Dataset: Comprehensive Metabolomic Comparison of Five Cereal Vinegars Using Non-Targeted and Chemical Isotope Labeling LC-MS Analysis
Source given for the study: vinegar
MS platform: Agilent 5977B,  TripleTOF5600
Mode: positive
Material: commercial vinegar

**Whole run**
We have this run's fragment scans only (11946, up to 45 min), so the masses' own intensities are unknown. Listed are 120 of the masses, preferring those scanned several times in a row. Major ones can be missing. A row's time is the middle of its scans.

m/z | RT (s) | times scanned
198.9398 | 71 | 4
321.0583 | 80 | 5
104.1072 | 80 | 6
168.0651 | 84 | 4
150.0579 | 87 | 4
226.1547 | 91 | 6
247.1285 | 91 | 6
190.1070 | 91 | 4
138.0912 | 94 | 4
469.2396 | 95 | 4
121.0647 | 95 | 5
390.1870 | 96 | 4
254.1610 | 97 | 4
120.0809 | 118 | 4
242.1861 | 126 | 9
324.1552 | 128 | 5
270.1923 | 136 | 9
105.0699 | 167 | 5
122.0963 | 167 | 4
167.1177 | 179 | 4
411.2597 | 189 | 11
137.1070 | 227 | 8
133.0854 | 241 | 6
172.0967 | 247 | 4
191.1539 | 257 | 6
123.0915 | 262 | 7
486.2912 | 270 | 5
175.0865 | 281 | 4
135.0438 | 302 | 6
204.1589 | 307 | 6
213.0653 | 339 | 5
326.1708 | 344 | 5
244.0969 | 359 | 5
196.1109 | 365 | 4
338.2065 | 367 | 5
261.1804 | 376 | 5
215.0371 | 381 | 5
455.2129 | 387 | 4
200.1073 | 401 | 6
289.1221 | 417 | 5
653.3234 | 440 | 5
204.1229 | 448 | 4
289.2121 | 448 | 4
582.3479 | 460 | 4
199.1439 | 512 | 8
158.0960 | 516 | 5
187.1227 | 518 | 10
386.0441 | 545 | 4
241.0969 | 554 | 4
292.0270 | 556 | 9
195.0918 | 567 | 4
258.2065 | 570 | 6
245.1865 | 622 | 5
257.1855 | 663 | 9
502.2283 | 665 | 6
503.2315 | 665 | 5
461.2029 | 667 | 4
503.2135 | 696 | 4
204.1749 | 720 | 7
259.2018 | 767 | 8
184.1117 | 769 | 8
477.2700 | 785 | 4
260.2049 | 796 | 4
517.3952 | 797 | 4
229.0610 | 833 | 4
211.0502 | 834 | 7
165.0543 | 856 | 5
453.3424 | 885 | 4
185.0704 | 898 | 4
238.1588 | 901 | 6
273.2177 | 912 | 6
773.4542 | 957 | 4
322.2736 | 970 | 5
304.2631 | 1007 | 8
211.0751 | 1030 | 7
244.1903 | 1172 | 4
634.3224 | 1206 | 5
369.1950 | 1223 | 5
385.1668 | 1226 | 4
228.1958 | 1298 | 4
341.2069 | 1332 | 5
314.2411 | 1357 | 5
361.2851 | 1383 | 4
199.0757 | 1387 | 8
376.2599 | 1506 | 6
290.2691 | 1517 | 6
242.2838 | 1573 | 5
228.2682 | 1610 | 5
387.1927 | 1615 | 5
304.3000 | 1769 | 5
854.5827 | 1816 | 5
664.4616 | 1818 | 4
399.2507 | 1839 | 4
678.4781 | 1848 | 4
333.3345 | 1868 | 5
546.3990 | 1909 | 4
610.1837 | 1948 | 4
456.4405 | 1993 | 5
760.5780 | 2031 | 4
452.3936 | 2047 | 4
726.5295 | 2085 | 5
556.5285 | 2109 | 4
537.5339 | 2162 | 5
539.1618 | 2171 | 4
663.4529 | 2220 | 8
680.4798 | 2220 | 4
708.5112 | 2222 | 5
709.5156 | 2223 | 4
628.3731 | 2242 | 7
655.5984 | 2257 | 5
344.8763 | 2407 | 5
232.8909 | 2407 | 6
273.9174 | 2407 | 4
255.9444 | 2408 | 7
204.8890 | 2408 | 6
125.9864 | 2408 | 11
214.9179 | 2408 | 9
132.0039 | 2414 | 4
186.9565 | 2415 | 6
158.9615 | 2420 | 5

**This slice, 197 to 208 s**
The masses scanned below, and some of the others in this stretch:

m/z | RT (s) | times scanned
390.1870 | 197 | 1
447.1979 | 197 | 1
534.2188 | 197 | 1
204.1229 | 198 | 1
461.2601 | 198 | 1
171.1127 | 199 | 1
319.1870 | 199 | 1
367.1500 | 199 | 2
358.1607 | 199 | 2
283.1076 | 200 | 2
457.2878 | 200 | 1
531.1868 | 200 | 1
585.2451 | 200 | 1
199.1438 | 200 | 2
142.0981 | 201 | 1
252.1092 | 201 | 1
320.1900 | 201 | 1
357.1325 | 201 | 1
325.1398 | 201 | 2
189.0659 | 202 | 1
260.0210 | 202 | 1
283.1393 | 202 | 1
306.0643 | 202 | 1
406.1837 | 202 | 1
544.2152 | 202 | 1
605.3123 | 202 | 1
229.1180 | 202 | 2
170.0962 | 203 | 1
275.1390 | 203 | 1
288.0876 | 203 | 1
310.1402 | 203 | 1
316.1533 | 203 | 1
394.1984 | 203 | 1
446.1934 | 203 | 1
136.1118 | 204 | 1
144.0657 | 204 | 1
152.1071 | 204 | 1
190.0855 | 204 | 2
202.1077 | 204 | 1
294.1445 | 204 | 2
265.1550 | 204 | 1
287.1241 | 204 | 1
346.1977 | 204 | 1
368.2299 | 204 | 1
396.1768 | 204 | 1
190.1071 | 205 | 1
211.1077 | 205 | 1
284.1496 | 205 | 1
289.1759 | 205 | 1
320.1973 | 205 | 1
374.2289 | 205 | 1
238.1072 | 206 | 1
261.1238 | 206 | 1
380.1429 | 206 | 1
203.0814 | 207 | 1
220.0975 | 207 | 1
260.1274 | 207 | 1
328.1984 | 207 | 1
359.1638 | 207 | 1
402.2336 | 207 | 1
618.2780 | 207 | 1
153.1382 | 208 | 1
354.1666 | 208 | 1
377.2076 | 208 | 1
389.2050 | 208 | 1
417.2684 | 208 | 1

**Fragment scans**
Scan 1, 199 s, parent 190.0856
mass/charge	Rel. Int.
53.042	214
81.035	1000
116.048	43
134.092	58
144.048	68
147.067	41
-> Ion formula probably C11H12NO2+. This spectrum alone may not be enough to confirm it. Some main peaks are unassigned, so the spectrum may be mixed.

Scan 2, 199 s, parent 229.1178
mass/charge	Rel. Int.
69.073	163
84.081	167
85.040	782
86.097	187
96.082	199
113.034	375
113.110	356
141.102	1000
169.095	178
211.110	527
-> C10H17N2O4+; most likely C10H16N2O4 as [M+H]+. No structure assigned. Estimated probability 0.97. Likely class: Carboxylic acids and derivatives.
Peaks: 84.081 = C5H10N+ | 85.040 = C3H5N2O+ | 86.097 = C5H12N+ | 113.034 = C4H5N2O2+ | 141.102 = C7H13N2O+
Structure candidates for C10H16N2O4 [M+H]+, most likely first: 0.10 2-(5-butan-2-yl-3,6-dioxopiperazin-2-yl)acetic acid, CCC(C)C1NC(=O)C(CC(=O)O)NC1=O (in silico) | 0.09 CC(C)CC1NC(=O)C(CC(=O)O)NC1=O | 0.81 something else

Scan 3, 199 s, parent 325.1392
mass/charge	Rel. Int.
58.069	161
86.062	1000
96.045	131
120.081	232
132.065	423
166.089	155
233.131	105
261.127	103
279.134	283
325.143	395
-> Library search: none. Formula: undetermined. Losses from the precursor: CH2O2 to 279.134. Fragments with one fitting formula: 132.065 C5H10NO3+, 120.081 C8H10N+.

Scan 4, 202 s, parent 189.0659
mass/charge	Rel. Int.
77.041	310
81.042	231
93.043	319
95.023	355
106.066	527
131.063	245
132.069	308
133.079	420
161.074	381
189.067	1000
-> Ion formula probably C10H9N2O2+. This spectrum alone may not be enough to confirm it.

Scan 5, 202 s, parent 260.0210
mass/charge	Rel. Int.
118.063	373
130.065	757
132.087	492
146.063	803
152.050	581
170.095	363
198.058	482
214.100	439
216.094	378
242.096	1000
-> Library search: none. Formula: undetermined.

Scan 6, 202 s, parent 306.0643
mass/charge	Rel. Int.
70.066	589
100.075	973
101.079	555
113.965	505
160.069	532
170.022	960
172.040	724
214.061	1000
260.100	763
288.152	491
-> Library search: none. Formula: undetermined. Fragments with one fitting formula: 70.066 C4H8N+.

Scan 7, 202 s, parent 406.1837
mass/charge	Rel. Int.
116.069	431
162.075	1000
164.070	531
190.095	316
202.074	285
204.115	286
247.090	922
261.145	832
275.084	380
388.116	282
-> C17H29KN5O4+; most likely C17H29N5O4 as [M+K]+. No structure assigned. Another ion of the same compound would help confirm this. Estimated probability 0.80.
Peaks: 164.070 = C7H8N4O+• | 204.115 = C11H19KN+ | 275.084 = C15H14KN3+•

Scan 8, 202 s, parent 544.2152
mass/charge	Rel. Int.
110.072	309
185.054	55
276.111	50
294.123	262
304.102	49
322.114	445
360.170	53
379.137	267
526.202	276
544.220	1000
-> C24H30N7O8+; most likely C24H29N7O8 as [M+H]+. No structure assigned. Estimated probability 0.87. Likely class: Polypeptides.
Peaks: 110.072 = C5H8N3+ | 322.114 = C13H16N5O5+ | 379.137 = C15H19N6O6+ | 544.220 = precursor

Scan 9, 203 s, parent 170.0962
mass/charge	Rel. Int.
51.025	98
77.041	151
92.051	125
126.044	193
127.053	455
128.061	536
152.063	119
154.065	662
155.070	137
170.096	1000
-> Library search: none. Formula: undetermined. Losses from the precursor: C6H6 to 92.051. Fragments with one fitting formula: 92.051 C6H6N+.

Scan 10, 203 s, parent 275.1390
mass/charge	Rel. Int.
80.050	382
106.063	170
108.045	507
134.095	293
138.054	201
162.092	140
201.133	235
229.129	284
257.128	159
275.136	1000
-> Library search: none. Formula: undetermined. Losses from the precursor: H2O to 257.128. Fragments with one fitting formula: 80.050 C5H6N+.

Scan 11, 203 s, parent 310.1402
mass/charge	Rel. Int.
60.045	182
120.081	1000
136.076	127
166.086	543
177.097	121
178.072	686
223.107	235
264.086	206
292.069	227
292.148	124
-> Ion formula probably C14H20N3O5+. Estimated probability 0.57.
Peaks: 60.045 = C2H6NO+ | 120.081 = C8H10N+ | 136.076 = C8H10NO+ | 166.086 = C9H12NO2+ | 178.072 = C6H12NO5+ | 223.107 = C11H15N2O3+ | 264.086 = C13H14NO5+
Structure candidates for C14H19N3O5 [M+H]+, most likely first: 0.37 Ser-Gly-Phe, NC(CO)C(=O)NCC(=O)NC(Cc1ccccc1)C(=O)O | 0.04 Phe-Gly-Ser, NC(Cc1ccccc1)C(=O)NCC(=O)NC(CO)C(=O)O | 0.59 something else

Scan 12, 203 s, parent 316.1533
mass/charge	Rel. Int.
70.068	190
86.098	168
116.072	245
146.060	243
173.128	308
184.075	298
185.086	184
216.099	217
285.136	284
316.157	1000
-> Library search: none. Formula: undetermined. Fragments with one fitting formula: 116.072 C5H10NO2+, 86.098 C5H12N+.

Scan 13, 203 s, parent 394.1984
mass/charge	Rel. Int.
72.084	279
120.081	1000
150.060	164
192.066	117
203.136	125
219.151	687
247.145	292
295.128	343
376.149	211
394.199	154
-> C19H28N3O6+; most likely C19H27N3O6 as [M+H]+. No structure assigned. Estimated probability 0.74.
Peaks: 120.081 = C8H10N+ | 192.066 = C10H10NO3+ | 219.151 = C13H19N2O+ | 247.145 = C14H19N2O2+ | 295.128 = C14H19N2O5+ | 394.199 = precursor
Structure candidates for C19H27N3O6 [M+H]+, most likely first: 0.29 Val-Phe-Glu, CC(C)C(N)C(=O)NC(Cc1ccccc1)C(=O)NC(CCC(=O)O)C(=O)O | 0.07 Phe-Val-Glu, CC(C)C(NC(=O)C(N)Cc1ccccc1)C(=O)NC(CCC(=O)O)C(=O)O | 0.04 Val-Glu-Phe, CC(C)C(N)C(=O)NC(CCC(=O)O)C(=O)NC(Cc1ccccc1)C(=O)O | 0.60 something else

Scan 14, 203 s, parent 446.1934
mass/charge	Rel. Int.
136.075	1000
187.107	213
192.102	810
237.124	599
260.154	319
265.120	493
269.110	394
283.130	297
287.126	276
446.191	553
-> Ion formula probably C22H28N3O7+. Estimated probability 0.52.
Peaks: 136.075 = C8H10NO+ | 187.107 = C8H15N2O3+ | 192.102 = C11H14NO2+ | 237.124 = C12H17N2O3+ | 260.154 = C15H20N2O2+• | 265.120 = C13H17N2O4+ | 269.110 = C19H13N2+ | 283.130 = C13H19N2O5+ | 287.126 = C12H19N2O6+ | 446.191 = precursor
Structure candidates for C22H27N3O7 [M+H]+, most likely first: 0.18 Tyr-Thr-Tyr, CC(O)C(NC(=O)C(N)Cc1ccc(O)cc1)C(=O)NC(Cc1ccc(O)cc1)C(=O)O | 0.05 Thr-Tyr-Tyr, CC(O)C(N)C(=O)NC(Cc1ccc(O)cc1)C(=O)NC(Cc1ccc(O)cc1)C(=O)O | 0.77 something else

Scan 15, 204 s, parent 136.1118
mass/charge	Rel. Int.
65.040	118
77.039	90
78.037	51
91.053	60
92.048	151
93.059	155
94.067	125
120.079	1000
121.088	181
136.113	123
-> Ion formula probably C9H14N+. This spectrum alone may not be enough to confirm it.

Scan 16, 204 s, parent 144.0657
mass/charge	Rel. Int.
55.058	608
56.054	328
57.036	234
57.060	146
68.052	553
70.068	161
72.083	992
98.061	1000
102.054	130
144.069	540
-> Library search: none. Formula: undetermined. Losses from the precursor: CH2O2 to 98.061. Fragments with one fitting formula: 98.061 C5H8NO+.

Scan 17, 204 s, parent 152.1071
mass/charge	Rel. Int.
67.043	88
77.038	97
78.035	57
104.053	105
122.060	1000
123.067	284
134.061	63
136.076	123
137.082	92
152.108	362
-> C9H14NO+; most likely C9H13NO as [M+H]+. No structure assigned. Estimated probability 0.90.
Peaks: 77.038 = C6H5+ | 122.060 = C7H8NO+ | 123.067 = C7H9NO+• | 136.076 = C8H10NO+ | 152.108 = precursor
Structure candidates for C9H13NO [M+H]+, most likely first: 0.17 6-butan-2-ylpyridin-3-ol, CCC(C)c1ccc(O)cn1 | 0.03 2-butan-2-ylpyridin-3-ol, CCC(C)c1ncccc1O | 0.80 something else

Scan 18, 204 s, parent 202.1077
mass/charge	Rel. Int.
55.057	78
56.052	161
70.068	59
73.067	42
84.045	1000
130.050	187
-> Ion formula probably C9H16NO4+. This spectrum alone may not be enough to confirm it. Estimated probability 0.58.
Peaks: 84.045 = C4H6NO+ | 130.050 = C5H8NO3+

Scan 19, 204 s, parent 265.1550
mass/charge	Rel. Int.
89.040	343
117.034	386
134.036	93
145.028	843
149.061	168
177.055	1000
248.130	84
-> Neutral formula C14H20N2O3 ([M+H]+); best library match Feruloylputrescine, SMILES COc1cc(C=CC(=O)NCCCCN)ccc1O. Class: Phenylpropanoids and polyketides > Cinnamic acids and derivatives.
Peaks: 89.040 = C7H5+ | 117.034 = C8H5O+ | 145.028 = C9H5O2+ | 149.061 = C9H9O2+ (piece *C=Cc1ccc(O)c(OC)c1) | 177.055 = C10H9O3+ feruloyl acylium | 248.130 = C14H18NO3+

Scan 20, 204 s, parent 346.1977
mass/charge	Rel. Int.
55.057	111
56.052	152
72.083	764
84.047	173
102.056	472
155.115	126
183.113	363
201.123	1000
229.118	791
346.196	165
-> C15H28N3O6+; most likely C15H27N3O6 as [M+H]+. No structure assigned. Estimated probability 0.96.
Peaks: 102.056 = C4H8NO2+ | 183.113 = C9H15N2O2+ | 201.123 = C9H17N2O3+ | 229.118 = C10H17N2O4+ | 346.196 = precursor
Structure candidates for C15H27N3O6 [M+H]+, most likely first: 0.28 Val-Glu-Val, CC(C)C(N)C(=O)NC(CCC(=O)O)C(=O)NC(C(=O)O)C(C)C | 0.10 Glu-Val-Val, CC(C)C(NC(=O)C(NC(=O)C(N)CCC(=O)O)C(C)C)C(=O)O | 0.62 something else

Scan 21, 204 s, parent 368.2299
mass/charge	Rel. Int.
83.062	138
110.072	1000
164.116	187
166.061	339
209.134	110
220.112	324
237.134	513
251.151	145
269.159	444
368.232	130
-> Comes out with scan 7, and together they fit one molecule, C17H29N5O4, as [M+K]+ there and [M+H]+ here. [M+H]+ of C17H29N5O4; a weak lead is CC(C)CC(NC(=O)C(Cc1cnc[nH]1)NC(=O)C(N)C(C)C)C(=O)O or something close to it. Estimated probability 0.52. Likely class: Polypeptides.
Peaks: 110.072 = C5H8N3+ | 166.061 = C7H8N3O2+ | 237.134 = C11H17N4O2+ | 251.151 = C12H19N4O2+ | 368.232 = precursor
Structure candidates for C17H29N5O4 [M+H]+, most likely first: 0.12 CCC(C)C(NC(=O)C(Cc1cnc[nH]1)NC(=O)C(N)C(C)C)C(=O)O | 0.12 CC(C)CC(NC(=O)C(Cc1cnc[nH]1)NC(=O)C(N)C(C)C)C(=O)O | 0.76 something else

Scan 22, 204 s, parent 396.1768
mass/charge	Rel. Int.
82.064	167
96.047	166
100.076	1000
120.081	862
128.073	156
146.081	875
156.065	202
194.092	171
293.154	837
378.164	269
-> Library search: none. Formula: undetermined. Fragments with one fitting formula: 146.081 C6H12NO3+, 120.081 C8H10N+.

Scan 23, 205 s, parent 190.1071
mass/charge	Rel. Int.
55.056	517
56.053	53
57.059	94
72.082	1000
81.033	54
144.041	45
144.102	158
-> Composition C8H16NO4+; not identified further. Estimated probability 1.00. Likely class: Carboxylic acids and derivatives.
Peaks: 72.082 = C4H10N+ | 81.033 = C5H5O+ | 144.102 = C7H14NO2+

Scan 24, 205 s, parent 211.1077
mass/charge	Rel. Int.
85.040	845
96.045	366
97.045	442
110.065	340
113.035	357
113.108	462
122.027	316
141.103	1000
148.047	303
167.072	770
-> Ion formula probably C10H15N2O3+. Estimated probability 0.57.
Peaks: 85.040 = C3H5N2O+ | 96.045 = C5H6NO+ | 113.035 = C4H5N2O2+ | 113.108 = C6H13N2+ | 141.103 = C7H13N2O+ | 167.072 = C9H11O3+

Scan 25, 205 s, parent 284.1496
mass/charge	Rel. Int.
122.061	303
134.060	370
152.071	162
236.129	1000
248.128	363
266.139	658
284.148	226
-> C14H22NO5+; most likely C14H21NO5 as [M+H]+. No structure assigned. Estimated probability 0.74.
Peaks: 122.061 = C7H8NO+ | 134.060 = C8H8NO+ | 152.071 = C8H10NO2+ | 236.129 = C13H18NO3+ | 248.128 = C14H18NO3+ | 266.139 = C14H20NO4+ | 284.148 = precursor

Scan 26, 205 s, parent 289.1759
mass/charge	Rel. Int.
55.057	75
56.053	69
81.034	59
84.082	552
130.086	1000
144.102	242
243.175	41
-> Ion formula probably C13H25N2O5+. This spectrum alone may not be enough to confirm it. Estimated probability 0.62.
Peaks: 81.034 = C5H5O+ | 130.086 = C6H12NO2+ | 144.102 = C7H14NO2+

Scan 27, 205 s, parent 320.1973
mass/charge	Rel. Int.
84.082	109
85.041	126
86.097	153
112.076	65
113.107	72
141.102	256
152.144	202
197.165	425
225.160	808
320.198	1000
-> Composition C17H26N3O3+; not identified further. Estimated probability 0.95.
Peaks: 84.082 = C5H10N+ | 86.097 = C5H12N+ | 112.076 = C6H10NO+ | 113.107 = C6H13N2+ | 141.102 = C7H13N2O+ | 152.144 = C10H18N+ | 197.165 = C11H21N2O+ | 225.160 = C12H21N2O2+ | 320.198 = precursor

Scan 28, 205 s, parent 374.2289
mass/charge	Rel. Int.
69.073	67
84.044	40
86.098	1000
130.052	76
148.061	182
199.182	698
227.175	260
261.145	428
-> [M+H]+ of C17H31N3O6; a weak lead is Ile-Ile-Glu, CCC(C)C(N)C(=O)NC(C(=O)NC(CCC(=O)O)C(=O)O)C(C)CC or something close to it. Estimated probability 0.51.
Peaks: 84.044 = C4H6NO+ | 86.098 = C5H12N+ | 148.061 = C5H10NO4+ | 199.182 = C11H23N2O+ | 227.175 = C12H23N2O2+ | 261.145 = C11H21N2O5+
Structure candidates for C17H31N3O6 [M+H]+, most likely first: 0.08 Ile-Ile-Glu, CCC(C)C(N)C(=O)NC(C(=O)NC(CCC(=O)O)C(=O)O)C(C)CC | 0.08 Leu-Leu-Glu, CC(C)CC(N)C(=O)NC(CC(C)C)C(=O)NC(CCC(=O)O)C(=O)O | 0.07 Ile-Leu-Glu, CCC(C)C(N)C(=O)NC(CC(C)C)C(=O)NC(CCC(=O)O)C(=O)O | 0.05 Leu-Ile-Glu, CCC(C)C(NC(=O)C(N)CC(C)C)C(=O)NC(CCC(=O)O)C(=O)O | 0.72 something else

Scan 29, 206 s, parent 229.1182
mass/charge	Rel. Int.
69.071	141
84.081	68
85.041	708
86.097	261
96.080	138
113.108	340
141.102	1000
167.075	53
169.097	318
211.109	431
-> Composition C10H17N2O4+; not identified further. Estimated probability 1.00. Likely class: Carboxylic acids and derivatives.
Peaks: 84.081 = C5H10N+ | 85.041 = C3H5N2O+ | 86.097 = C5H12N+ | 96.080 = C6H10N+ | 113.108 = C6H13N2+ | 141.102 = C7H13N2O+ | 169.097 = C8H13N2O2+ | 211.109 = C10H15N2O3+

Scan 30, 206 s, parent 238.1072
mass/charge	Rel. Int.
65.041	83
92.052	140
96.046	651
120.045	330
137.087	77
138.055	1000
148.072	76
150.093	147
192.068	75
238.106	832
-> C12H16NO4+; most likely C12H15NO4 as [M+H]+. No structure assigned. Estimated probability 0.89.
Peaks: 120.045 = C7H6NO+ | 138.055 = C7H8NO2+ | 150.093 = C9H12NO+ | 238.106 = precursor

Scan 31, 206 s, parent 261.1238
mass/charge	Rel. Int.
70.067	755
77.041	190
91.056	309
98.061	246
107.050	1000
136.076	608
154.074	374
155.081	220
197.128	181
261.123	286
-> [M+H]+ of C14H16N2O3: cyclo(tyrosyl-prolyl), O=C1NC(Cc2ccc(O)cc2)C(=O)N2CCCC12, or an isomer much like it. Estimated probability 0.95. Likely class: Carboxylic acids and derivatives.
Peaks: 98.061 = C5H8NO+ | 107.050 = C7H7O+ | 136.076 = C8H10NO+ | 154.074 = C7H10N2O2+• | 155.081 = C7H11N2O2+ | 261.123 = precursor

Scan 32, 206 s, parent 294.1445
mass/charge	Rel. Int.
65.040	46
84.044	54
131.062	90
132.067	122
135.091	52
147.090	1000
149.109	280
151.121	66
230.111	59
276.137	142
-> Composition C14H20N3O4+; not identified further. Estimated probability 0.98. Likely class: Carboxylic acids and derivatives.
Peaks: 84.044 = C4H6NO+ | 132.067 = C5H10NO3+ | 135.091 = C8H11N2+ | 149.109 = C9H13N2+

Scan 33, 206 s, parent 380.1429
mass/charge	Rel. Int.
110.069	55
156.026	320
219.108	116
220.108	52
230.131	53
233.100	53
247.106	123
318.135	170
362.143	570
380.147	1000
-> Composition C15H23N3NaO7+; not identified further. Another ion of the same compound would help confirm this.

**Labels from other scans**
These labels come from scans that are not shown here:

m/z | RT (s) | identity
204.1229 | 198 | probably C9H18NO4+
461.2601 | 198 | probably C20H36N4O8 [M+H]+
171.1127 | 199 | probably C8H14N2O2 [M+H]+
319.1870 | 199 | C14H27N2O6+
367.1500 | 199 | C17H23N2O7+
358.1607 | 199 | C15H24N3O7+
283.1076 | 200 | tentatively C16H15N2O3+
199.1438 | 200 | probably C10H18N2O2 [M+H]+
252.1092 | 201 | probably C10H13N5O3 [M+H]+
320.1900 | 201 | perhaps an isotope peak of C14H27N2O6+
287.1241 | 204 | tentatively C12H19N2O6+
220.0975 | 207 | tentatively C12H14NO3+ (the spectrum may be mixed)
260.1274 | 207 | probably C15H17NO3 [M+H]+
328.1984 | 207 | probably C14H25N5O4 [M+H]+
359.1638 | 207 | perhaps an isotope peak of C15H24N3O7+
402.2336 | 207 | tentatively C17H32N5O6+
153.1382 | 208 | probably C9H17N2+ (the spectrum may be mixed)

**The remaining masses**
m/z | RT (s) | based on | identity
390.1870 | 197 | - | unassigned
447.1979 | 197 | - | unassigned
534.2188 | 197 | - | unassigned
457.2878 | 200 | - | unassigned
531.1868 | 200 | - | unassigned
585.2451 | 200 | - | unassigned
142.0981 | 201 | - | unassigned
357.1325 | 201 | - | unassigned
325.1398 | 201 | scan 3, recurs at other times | unassigned (perhaps background, or a peak's tail)
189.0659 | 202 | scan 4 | tentatively C10H9N2O2+
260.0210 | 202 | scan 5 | unassigned
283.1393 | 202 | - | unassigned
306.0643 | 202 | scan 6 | unassigned
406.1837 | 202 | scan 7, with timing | probably [M+K]+ of the molecule that gives 368.2299 (C17H29N5O4)
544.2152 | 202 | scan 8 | probably C24H29N7O8 [M+H]+
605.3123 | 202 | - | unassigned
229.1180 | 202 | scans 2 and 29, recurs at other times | probably C10H16N2O4 [M+H]+ (perhaps background, or a peak's tail)
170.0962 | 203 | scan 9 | unassigned
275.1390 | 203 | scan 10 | unassigned
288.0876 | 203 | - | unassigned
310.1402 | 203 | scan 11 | tentatively C14H20N3O5+
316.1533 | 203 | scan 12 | unassigned
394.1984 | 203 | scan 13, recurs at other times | probably C19H27N3O6 [M+H]+ (perhaps background, or a peak's tail)
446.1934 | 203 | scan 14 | tentatively C22H28N3O7+
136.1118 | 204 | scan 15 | tentatively C9H14N+
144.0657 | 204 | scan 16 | unassigned
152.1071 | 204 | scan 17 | probably C9H13NO [M+H]+
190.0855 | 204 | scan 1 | tentatively C11H12NO2+ (the spectrum may be mixed)
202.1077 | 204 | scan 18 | tentatively C9H16NO4+
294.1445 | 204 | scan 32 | C14H20N3O4+
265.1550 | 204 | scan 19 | putatively Feruloylputrescine, C14H20N2O3 [M+H]+
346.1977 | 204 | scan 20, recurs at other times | probably C15H27N3O6 [M+H]+ (perhaps background, or a peak's tail)
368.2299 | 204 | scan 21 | tentatively CC(C)CC(NC(=O)C(Cc1cnc[nH]1)NC(=O)C(N)C(C)C)C(=O)O or an isomer, C17H29N5O4 [M+H]+
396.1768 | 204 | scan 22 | unassigned
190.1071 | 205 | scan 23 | C8H16NO4+
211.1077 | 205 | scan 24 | tentatively C10H15N2O3+
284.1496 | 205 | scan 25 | probably C14H21NO5 [M+H]+
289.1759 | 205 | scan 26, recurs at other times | tentatively C13H25N2O5+ (perhaps background, or a peak's tail)
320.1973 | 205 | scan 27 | C17H26N3O3+
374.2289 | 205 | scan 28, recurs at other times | tentatively Ile-Ile-Glu or an isomer, C17H31N3O6 [M+H]+ (perhaps background, or a peak's tail)
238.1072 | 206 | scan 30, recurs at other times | probably C12H15NO4 [M+H]+ (perhaps background, or a peak's tail)
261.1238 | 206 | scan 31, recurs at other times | cyclo(tyrosyl-prolyl) or an isomer, C14H16N2O3 [M+H]+ (perhaps background, or a peak's tail)
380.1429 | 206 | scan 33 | probably C15H23N3NaO7+
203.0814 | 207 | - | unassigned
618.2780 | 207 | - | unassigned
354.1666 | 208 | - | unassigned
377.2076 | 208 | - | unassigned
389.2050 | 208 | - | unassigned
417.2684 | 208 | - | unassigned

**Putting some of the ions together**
- At 204 s, 2 masses probably come from one molecule, tentatively CC(C)CC(NC(=O)C(Cc1cnc[nH]1)NC(=O)C(N)C(C)C)C(=O)O or an isomer (C17H29N5O4): 368.2299 [M+H]+ and 406.1837 [M+K]+.